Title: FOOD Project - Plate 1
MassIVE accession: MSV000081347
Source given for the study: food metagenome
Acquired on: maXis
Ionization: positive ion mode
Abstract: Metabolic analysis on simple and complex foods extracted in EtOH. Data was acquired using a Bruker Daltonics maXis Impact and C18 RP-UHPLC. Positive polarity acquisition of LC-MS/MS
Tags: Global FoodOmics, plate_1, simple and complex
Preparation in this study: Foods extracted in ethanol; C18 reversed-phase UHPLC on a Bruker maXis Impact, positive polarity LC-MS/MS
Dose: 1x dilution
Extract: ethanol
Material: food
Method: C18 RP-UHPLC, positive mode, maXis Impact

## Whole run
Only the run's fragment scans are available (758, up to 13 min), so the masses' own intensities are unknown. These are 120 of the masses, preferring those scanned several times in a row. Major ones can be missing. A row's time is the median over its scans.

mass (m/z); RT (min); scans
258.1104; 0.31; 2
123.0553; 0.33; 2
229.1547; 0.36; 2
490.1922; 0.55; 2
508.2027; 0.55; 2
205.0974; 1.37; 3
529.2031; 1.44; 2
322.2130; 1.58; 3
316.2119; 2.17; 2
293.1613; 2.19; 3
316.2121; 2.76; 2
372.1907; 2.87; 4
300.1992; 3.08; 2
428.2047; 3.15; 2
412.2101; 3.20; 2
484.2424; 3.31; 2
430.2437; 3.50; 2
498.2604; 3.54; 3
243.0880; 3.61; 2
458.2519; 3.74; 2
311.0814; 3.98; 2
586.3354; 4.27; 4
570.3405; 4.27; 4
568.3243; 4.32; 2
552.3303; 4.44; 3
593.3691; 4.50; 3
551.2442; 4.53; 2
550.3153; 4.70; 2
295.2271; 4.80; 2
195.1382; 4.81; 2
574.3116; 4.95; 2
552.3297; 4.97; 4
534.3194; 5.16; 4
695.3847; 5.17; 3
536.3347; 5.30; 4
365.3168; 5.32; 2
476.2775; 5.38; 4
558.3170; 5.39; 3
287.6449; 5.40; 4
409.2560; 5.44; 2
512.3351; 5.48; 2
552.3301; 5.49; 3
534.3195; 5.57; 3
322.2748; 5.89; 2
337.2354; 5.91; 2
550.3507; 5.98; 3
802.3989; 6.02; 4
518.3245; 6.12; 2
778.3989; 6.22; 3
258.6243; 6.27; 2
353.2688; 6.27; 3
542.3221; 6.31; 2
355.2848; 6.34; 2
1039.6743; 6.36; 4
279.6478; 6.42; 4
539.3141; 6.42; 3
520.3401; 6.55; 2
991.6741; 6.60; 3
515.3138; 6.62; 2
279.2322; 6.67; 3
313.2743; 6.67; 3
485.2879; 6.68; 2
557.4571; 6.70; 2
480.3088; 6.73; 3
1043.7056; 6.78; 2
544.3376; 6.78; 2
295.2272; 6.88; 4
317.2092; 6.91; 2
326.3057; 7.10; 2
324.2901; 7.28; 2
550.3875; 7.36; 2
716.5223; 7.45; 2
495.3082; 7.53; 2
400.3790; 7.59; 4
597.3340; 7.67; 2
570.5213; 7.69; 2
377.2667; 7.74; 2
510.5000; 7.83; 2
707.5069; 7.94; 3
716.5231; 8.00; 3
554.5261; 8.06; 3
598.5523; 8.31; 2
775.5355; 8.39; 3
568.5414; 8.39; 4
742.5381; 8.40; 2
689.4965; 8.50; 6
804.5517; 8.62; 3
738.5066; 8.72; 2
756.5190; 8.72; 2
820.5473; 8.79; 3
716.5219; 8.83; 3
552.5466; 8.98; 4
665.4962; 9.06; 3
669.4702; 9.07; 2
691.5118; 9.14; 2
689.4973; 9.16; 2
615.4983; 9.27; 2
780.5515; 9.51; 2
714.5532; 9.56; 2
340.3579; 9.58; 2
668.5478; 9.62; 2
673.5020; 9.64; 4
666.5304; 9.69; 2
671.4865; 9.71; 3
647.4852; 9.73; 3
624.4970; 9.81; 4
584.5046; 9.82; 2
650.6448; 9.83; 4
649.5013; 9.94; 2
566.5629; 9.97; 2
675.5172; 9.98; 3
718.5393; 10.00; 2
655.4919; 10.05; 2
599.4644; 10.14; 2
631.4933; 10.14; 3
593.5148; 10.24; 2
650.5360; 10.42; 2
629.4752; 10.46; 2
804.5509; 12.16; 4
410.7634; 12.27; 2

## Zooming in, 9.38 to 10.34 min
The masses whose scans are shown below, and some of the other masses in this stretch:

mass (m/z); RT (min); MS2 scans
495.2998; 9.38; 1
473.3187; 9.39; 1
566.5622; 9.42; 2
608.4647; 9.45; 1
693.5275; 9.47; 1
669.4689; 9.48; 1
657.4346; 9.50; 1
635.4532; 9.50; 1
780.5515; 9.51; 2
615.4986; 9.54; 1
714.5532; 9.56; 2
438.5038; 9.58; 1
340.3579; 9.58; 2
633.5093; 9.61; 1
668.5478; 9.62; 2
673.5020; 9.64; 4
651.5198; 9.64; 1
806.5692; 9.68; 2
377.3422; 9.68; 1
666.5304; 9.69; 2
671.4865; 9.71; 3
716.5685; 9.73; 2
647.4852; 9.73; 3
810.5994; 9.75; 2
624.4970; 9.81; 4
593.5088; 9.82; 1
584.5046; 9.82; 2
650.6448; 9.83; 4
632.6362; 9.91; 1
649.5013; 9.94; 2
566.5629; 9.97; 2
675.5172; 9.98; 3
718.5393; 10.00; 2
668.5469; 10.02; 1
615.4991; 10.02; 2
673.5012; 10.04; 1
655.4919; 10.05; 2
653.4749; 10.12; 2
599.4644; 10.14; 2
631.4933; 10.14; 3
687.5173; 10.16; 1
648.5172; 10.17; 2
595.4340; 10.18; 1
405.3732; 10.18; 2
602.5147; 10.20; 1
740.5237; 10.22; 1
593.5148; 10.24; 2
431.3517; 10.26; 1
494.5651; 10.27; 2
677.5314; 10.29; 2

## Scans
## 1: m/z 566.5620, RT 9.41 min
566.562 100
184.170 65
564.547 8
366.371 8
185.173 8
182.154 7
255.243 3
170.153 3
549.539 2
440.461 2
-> C35H72N3O2+; most likely C35H71N3O2 as [M+H]+. No structure assigned. Confidence 0.86.
Ranked candidates for C35H71N3O2 [M+H]+: CCCCCCCCCCCCCCCCCCCC(=O)NCCCCNCCCNC(=O)CCCCCCC (in silico), p=14% | something else, p=86%
Fragment ions: 182.154 C11H20NO+ | 184.170 C11H22NO+ | 255.243 C15H31N2O+ | 566.562 precursor

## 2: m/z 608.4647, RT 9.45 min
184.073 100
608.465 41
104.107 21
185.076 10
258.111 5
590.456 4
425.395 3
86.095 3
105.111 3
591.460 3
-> [M+H]+ of LPC 24:0, C32H66NO7P (rule-based lipid annotation).
Fragment ions: 104.107 C5H14NO+ | 258.111 C8H21NO6P+ | 590.456 C32H65NO6P+ (H2O lost) | 608.465 precursor

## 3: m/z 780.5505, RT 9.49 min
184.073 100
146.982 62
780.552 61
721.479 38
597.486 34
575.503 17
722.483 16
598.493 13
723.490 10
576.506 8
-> The ion is C42H80NNaO8P+. Confidence 0.98. Class: Glycerophospholipids.
Fragment ions: 146.982 C2H5NaO4P+ | 598.493 C33H70NNaO4P+ | 721.479 C39H71NaO8P+ (C3H9N lost) | 780.552 precursor

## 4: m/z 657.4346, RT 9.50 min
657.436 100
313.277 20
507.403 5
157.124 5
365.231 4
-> The ion is C37H62NaO8+. This ion alone may not settle the call.

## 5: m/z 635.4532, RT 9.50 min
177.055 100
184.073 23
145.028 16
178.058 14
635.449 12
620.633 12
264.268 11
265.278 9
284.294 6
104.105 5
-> [M+H]+ of C37H62O8; a weak lead is COc1cc(C=CC(=O)OCCCCCCCCCCCCCCCCCCCCCCCC(=O)OCC(O)CO)ccc1O or something close to it. Confidence 0.51.
Ranked candidates for C37H62O8 [M+H]+: COc1cc(C=CC(=O)OCCCCCCCCCCCCCCCCCCCCCCCC(=O)OCC(O)CO)ccc1O, p=23% | COc1cc(C=CC(=O)OCC(O)COC(=O)CCCCCCCCCCCCCCCCCCCCCCCO)ccc1O (in silico), p=3% | something else, p=74%
Fragment ions: 145.028 C9H5O2+ | 177.055 C10H9O3+ | 635.449 precursor

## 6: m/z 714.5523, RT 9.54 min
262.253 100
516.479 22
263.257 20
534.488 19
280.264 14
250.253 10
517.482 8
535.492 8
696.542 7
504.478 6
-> A weak lead: HexCer 34:2;O3, C40H75NO9, [M+H]+. Confidence 0.53.
Fragment ions: 250.253 C17H32N+ | 262.253 C18H32N+ | 280.264 C18H34NO+ | 504.478 C33H62NO2+ | 516.479 C34H62NO2+ | 534.488 C34H64NO3+ | 696.542 C40H74NO8+ (H2O lost)

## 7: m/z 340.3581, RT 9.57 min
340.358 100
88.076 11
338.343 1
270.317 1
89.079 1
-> C22H46NO+; most likely C22H45NO as [M+H]+. No structure assigned. Confidence 0.99.
Ranked candidates for C22H45NO [M+H]+: N-octadecylbutanamide, CCCCCCCCCCCCCCCCCCNC(=O)CCC, p=6% | 2-methyl-N-octadecylpropanamide, CCCCCCCCCCCCCCCCCCNC(=O)C(C)C, p=4% | 4-octadecylmorpholine, CCCCCCCCCCCCCCCCCCN1CCOCC1, p=3% | something else, p=87%
Fragment ions: 88.076 C4H10NO+ | 270.317 C18H40N+ (C4H6O lost) | 340.358 precursor

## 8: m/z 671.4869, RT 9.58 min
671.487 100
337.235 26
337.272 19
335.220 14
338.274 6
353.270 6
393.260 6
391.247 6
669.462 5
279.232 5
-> Best ion formula, uncertain: C39H68NaO7+. Confidence 0.66.
Ranked candidates for C39H68O7 [M+Na]+: Uvaricin, CCCCCCCCCCC(OC(C)=O)C1CCC(C2CCC(C(O)CCCCCCCCCCCCC3=CC(C)OC3=O)O2)O1, p=27% | something else, p=73%
Fragment ions: 279.232 C18H31O2+ | 335.220 C18H32NaO4+ | 337.235 C18H34NaO4+ | 337.272 C19H38NaO3+ | 353.270 C21H37O4+ | 393.260 C21H38NaO5+ | 671.487 precursor

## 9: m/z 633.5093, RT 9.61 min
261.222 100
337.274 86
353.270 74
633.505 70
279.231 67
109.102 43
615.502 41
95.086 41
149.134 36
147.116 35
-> C39H69O6+; most likely C39H68O6 as [M+H]+. No structure assigned. Confidence 0.86. Class: Glycerolipids.
Fragment ions: 95.086 C7H11+ | 109.102 C8H13+ | 147.116 C11H15+ | 261.222 C18H29O+ | 279.231 C18H31O2+ | 337.274 C21H37O3+ | 353.270 C21H37O4+ | 633.505 precursor

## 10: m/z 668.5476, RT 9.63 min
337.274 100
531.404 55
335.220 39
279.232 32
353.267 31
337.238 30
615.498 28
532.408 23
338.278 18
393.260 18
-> Best ion formula, uncertain: C39H74NO7+. This ion alone may not settle the call.

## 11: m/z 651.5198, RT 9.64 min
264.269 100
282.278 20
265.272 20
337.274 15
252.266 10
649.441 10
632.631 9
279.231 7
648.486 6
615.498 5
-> Best ion formula, uncertain: C39H71O7+. This ion alone may not settle the call. Much of the strong signal is not assigned to this ion.

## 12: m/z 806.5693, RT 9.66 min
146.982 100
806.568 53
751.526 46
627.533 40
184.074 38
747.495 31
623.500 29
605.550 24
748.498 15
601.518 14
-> Best ion formula, uncertain: C46H81NO8P+. Confidence 0.78.
Fragment ions: 601.518 C39H69O4+ | 605.550 C39H73O4+ | 623.500 C34H72O7P+ | 627.533 C41H71O4+ | 747.495 C43H72O8P+ (C3H9N lost) | 751.526 C43H76O8P+ (C3H5N lost) | 806.568 precursor

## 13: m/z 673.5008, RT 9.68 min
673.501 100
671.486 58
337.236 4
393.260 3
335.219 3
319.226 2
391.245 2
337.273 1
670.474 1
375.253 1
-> Best ion formula, uncertain: C39H70NaO7+.

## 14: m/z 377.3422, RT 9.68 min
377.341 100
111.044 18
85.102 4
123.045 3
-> [M+H]+ of C25H44O2; probably 5-Nonadecylresorcinol, CCCCCCCCCCCCCCCCCCCc1cc(O)cc(O)c1 or a near isomer. Confidence 0.75.
Fragment ions: 85.102 C6H13+ | 111.044 C6H7O2+ | 123.045 C7H7O2+ | 377.341 precursor

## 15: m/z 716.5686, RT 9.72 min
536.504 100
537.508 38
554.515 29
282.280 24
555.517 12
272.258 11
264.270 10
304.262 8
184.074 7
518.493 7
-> C40H78NO9+; most likely C40H77NO9 as [M+H]+. No structure assigned. Confidence 0.99.
Fragment ions: 272.258 C16H34NO2+ | 282.280 C18H36NO+ | 518.493 C34H64NO2+ | 536.504 C34H66NO3+ | 554.515 C34H68NO4+

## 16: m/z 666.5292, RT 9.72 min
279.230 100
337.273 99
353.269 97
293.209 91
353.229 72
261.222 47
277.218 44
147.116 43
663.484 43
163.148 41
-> Best ion formula, uncertain: C39H72NO7+. This scan alone may not settle the call.

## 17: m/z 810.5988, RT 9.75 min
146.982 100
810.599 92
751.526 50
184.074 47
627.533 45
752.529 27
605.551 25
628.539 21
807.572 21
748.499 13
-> Best ion formula, uncertain: C44H86NNaO8P+. This scan alone may not settle the call. Confidence 0.77.
Fragment ions: 146.982 C2H5NaO4P+ | 605.551 C39H73O4+ | 751.526 C41H77NaO8P+ (C3H9N lost) | 810.599 precursor

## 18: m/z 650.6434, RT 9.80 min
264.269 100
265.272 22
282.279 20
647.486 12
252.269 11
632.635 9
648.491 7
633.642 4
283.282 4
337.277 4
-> Level 3: Cer 18:1;O2/24:0 | C42H83NO3 | [M+H]+.
Fragment ions: 252.269 C17H34N+ | 264.269 C18H34N+ | 282.279 C18H36NO+ | 632.635 C42H82NO2+ (H2O lost)

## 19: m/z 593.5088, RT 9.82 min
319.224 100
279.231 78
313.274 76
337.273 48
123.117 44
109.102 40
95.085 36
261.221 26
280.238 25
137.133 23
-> Small ions: 123.117 C9H15+, 95.085 C7H11+. Formula: undetermined. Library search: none.

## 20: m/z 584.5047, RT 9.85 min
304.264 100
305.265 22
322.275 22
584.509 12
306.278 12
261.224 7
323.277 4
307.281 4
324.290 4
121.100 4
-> C38H66NO3+; most likely C38H65NO3 as [M+H]+. No structure assigned. Confidence 0.78.
Ranked candidates for C38H65NO3 [M+H]+: CCC=CCC=CCC=CCCCCCCCC(=O)NCCOC(=O)CCCCCCCC=CCC=CCCCCC (in silico), p=11% | something else, p=89%
Fragment ions: 304.264 C20H34NO+ | 306.278 C20H36NO+ | 322.275 C20H36NO2+ | 584.509 precursor

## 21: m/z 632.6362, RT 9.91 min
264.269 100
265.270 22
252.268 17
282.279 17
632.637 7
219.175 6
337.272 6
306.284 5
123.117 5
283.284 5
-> Elutes with scan 18, and together they fit one molecule, C42H83NO3, as [M+H]+ there and [M+H-H2O]+ here. The fragments point to ceramide: Cer 18:1;O2/24:0, C42H83NO3, [M+H-H2O]+.
Fragment ions: 123.117 C9H15+ | 219.175 C15H23O+ | 252.268 C17H34N+ | 264.269 C18H34N+ | 282.279 C18H36NO+ | 632.637 precursor

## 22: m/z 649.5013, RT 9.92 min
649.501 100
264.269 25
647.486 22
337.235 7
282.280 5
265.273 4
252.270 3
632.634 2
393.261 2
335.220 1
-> Best ion formula, uncertain: C37H70NaO7+. This scan alone may not settle the call.

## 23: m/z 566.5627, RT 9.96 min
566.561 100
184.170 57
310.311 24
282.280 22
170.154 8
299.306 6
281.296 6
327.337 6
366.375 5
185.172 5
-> Formula C35H71N3O2 ([M+H]+), rings plus double bonds: 2. No structure assigned.
Fragment ions: 170.154 C10H20NO+ | 184.170 C11H22NO+ | 281.296 C18H37N2+ | 282.280 C18H36NO+ | 299.306 C18H39N2O+ | 310.311 C20H40NO+ | 327.337 C20H43N2O+ | 566.561 precursor

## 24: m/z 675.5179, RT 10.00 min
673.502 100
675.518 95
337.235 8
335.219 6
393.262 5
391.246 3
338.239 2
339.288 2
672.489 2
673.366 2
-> Best ion formula, uncertain: C39H72NaO7+.

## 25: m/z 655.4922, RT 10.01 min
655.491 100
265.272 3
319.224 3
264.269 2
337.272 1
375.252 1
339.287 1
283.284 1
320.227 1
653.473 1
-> Best ion formula, uncertain: C39H68NaO6+. This scan alone may not settle the call.

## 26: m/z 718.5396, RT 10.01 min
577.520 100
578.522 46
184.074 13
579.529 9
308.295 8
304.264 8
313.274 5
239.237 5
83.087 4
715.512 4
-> The ion is C39H77NO8P+. Confidence 1.00.
Fragment ions: 239.237 C16H31O+ | 304.264 C20H34NO+ | 308.295 C20H38NO+ | 313.274 C19H37O3+ | 577.520 C37H69O4+

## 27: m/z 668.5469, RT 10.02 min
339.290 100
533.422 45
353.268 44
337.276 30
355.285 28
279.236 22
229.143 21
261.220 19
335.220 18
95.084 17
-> Best ion formula, uncertain: C39H74NO7+. Confidence 0.80.
Fragment ions: 229.143 C12H21O4+ | 337.276 C24H35N+• | 339.290 C21H39O3+ | 353.268 C21H37O4+ | 355.285 C21H39O4+

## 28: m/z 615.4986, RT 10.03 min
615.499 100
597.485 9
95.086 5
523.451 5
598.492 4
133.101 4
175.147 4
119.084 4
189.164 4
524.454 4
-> The ion is C39H67O5+.

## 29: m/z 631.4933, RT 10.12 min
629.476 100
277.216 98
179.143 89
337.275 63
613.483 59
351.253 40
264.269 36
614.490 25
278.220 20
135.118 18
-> The ion is C39H67O6+. Confidence 0.96.
Fragment ions: 135.118 C10H15+ | 179.143 C12H19O+ | 277.216 C18H29O2+ | 337.275 C21H37O3+ | 351.253 C21H35O4+ | 613.483 C39H65O5+ (H2O lost) | 614.490 C39H66O5+•

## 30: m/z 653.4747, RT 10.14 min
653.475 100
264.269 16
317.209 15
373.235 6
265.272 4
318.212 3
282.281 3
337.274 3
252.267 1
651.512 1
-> Best ion formula, uncertain: C39H66NaO6+. This scan alone may not settle the call.

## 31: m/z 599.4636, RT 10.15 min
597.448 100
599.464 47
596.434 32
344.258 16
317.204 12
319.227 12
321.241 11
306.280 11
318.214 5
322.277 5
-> Best ion formula, uncertain: C36H64NaO5+. This scan alone may not settle the call.

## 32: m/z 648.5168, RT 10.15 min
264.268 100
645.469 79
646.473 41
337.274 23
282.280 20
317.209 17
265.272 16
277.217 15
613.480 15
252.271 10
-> Precursor loses H2O + NH3 to 613.480. Formula: undetermined. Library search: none.

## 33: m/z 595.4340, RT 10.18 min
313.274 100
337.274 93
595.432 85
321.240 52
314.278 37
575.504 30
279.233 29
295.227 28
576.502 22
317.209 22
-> Formula: undetermined. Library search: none.

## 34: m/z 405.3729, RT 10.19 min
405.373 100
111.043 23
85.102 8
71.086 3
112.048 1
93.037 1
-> C27H49O2+; most likely C27H48O2 as [M+H]+. No structure assigned. Confidence 0.90.
Fragment ions: 71.086 C5H11+ | 85.102 C6H13+ | 111.043 C6H7O2+ | 405.373 precursor

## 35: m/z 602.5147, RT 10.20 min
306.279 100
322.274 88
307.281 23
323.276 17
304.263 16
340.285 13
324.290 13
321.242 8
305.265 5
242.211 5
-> Formula candidates: C38H68NO4+ 0.81. If C38H68NO4+: assigned ions: 340.285 C20H38NO3+, 324.290 C20H38NO2+, 322.274 C20H36NO2+, 321.242 C20H33O3+, 306.279 C20H36NO+, 304.263 C20H34NO+, 242.211 C14H28NO2+. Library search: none.

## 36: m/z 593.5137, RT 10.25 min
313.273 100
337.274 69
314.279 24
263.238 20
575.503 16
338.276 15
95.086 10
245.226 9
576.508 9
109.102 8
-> Best ion formula, uncertain: C37H69O5+.
Fragment ions: 95.086 C7H11+ | 109.102 C8H13+ | 245.226 C18H29+ | 313.273 C19H37O3+ | 337.274 C21H37O3+ | 575.503 C37H67O4+ (H2O lost)

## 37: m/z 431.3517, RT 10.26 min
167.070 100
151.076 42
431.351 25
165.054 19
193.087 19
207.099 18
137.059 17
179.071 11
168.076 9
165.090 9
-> C28H47O3+; most likely C28H46O3 as [M+H]+. No structure assigned. Confidence 0.70.
Ranked candidates for C28H46O3 [M+H]+: CC1=C(C)C2=C(CCC(C)(CCCC(C)CCCC(C)CCCC(C)C)O2)C(=O)C1=O, p=11% | CC(=CCC1=C(O)C(C)=C(C)C(=O)C1=O)CCCC(C)CCCC(C)CCCC(C)C, p=6% | Cc1c(O)cc2c(c1C)OC(C)(CCCC(C)CCCC(C)CCCC(C)C)CC2=O, p=5% | Cc1c(O)cc2c(c1C=O)OC(C)(CCCC(C)CCCC(C)CCCC(C)C)CC2, p=3% | something else, p=75%
Fragment ions: 151.076 C9H11O2+ | 167.070 C9H11O3+ | 179.071 C10H11O3+ | 193.087 C11H13O3+ | 431.351 precursor

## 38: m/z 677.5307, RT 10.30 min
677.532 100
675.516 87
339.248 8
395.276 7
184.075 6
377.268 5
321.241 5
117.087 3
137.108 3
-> Likely inorganic or metal-containing ion. Confidence 0.80.

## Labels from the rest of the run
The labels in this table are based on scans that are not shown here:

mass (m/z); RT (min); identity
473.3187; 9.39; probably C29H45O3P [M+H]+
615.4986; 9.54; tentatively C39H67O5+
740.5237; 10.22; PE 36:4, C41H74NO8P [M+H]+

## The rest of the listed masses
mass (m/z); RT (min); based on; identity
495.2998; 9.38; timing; probably [M+Na]+ of the molecule that gives 473.3187 (C29H45O3P)
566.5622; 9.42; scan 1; probably C35H71N3O2 [M+H]+
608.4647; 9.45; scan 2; LPC 24:0, C32H66NO7P [M+H]+
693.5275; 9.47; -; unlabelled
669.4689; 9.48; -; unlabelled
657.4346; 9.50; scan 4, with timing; probably [M+Na]+ of the molecule that gives 635.4532 (C37H62O8)
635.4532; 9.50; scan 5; tentatively COc1cc(C=CC(=O)OCCCCCCCCCCCCCCCCCCCCCCCC(=O)OCC(O)CO)ccc1O or an isomer, C37H62O8 [M+H]+
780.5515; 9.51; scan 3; C42H80NNaO8P+
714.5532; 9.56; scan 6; tentatively HexCer 34:2;O3, C40H75NO9 [M+H]+
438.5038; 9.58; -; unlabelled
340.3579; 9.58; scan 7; probably C22H45NO [M+H]+
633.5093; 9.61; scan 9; probably C39H68O6 [M+H]+
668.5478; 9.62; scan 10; tentatively C39H74NO7+
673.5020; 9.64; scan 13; tentatively C39H70NaO7+
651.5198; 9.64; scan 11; tentatively C39H71O7+ (the spectrum may be mixed)
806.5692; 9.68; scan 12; tentatively C46H81NO8P+
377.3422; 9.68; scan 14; likely 5-Nonadecylresorcinol or an isomer, C25H44O2 [M+H]+
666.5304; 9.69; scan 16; tentatively C39H72NO7+
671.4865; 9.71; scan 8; tentatively C39H68NaO7+
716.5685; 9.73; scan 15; probably C40H77NO9 [M+H]+
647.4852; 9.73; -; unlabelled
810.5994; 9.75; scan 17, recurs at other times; tentatively C44H86NNaO8P+ (perhaps background, or a peak's tail)
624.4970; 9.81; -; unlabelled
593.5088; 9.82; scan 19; unlabelled
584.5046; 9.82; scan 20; probably C38H65NO3 [M+H]+
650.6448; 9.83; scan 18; Cer 18:1;O2/24:0, C42H83NO3 [M+H]+
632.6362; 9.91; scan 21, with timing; probably [M+H-H2O]+ of the molecule that gives 650.6448 (Cer 18:1;O2/24:0)
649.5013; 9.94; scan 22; tentatively C37H70NaO7+
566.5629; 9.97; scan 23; probably C35H71N3O2 [M+H]+
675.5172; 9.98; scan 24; tentatively C39H72NaO7+
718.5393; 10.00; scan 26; C39H77NO8P+
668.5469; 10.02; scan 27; tentatively C39H74NO7+
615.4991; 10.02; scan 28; probably C39H67O5+
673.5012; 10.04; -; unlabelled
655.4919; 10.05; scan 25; tentatively C39H68NaO6+
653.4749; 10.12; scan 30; tentatively C39H66NaO6+
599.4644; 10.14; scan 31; tentatively C36H64NaO5+
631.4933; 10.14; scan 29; C39H67O6+
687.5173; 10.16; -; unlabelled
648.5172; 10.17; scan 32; unlabelled
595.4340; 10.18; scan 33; unlabelled
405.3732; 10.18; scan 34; probably C27H48O2 [M+H]+
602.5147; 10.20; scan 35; unlabelled
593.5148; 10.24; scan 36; tentatively C37H69O5+
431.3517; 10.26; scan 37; probably C28H46O3 [M+H]+
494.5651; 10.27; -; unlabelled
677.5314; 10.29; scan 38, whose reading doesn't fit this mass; unlabelled

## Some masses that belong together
- At 9.39 min, 2 masses probably come from one molecule, C29H45O3P: 473.3187 [M+H]+ and 495.2998 [M+Na]+.
- At 9.50 min, 2 masses probably come from one molecule, tentatively COc1cc(C=CC(=O)OCCCCCCCCCCCCCCCCCCCCCCCC(=O)OCC(O)CO)ccc1O or an isomer (C37H62O8): 635.4532 [M+H]+ and 657.4346 [M+Na]+.
- At 9.83 min, 2 masses probably come from one molecule, Cer 18:1;O2/24:0 (C42H83NO3): 650.6448 [M+H]+ and 632.6362 [M+H-H2O]+.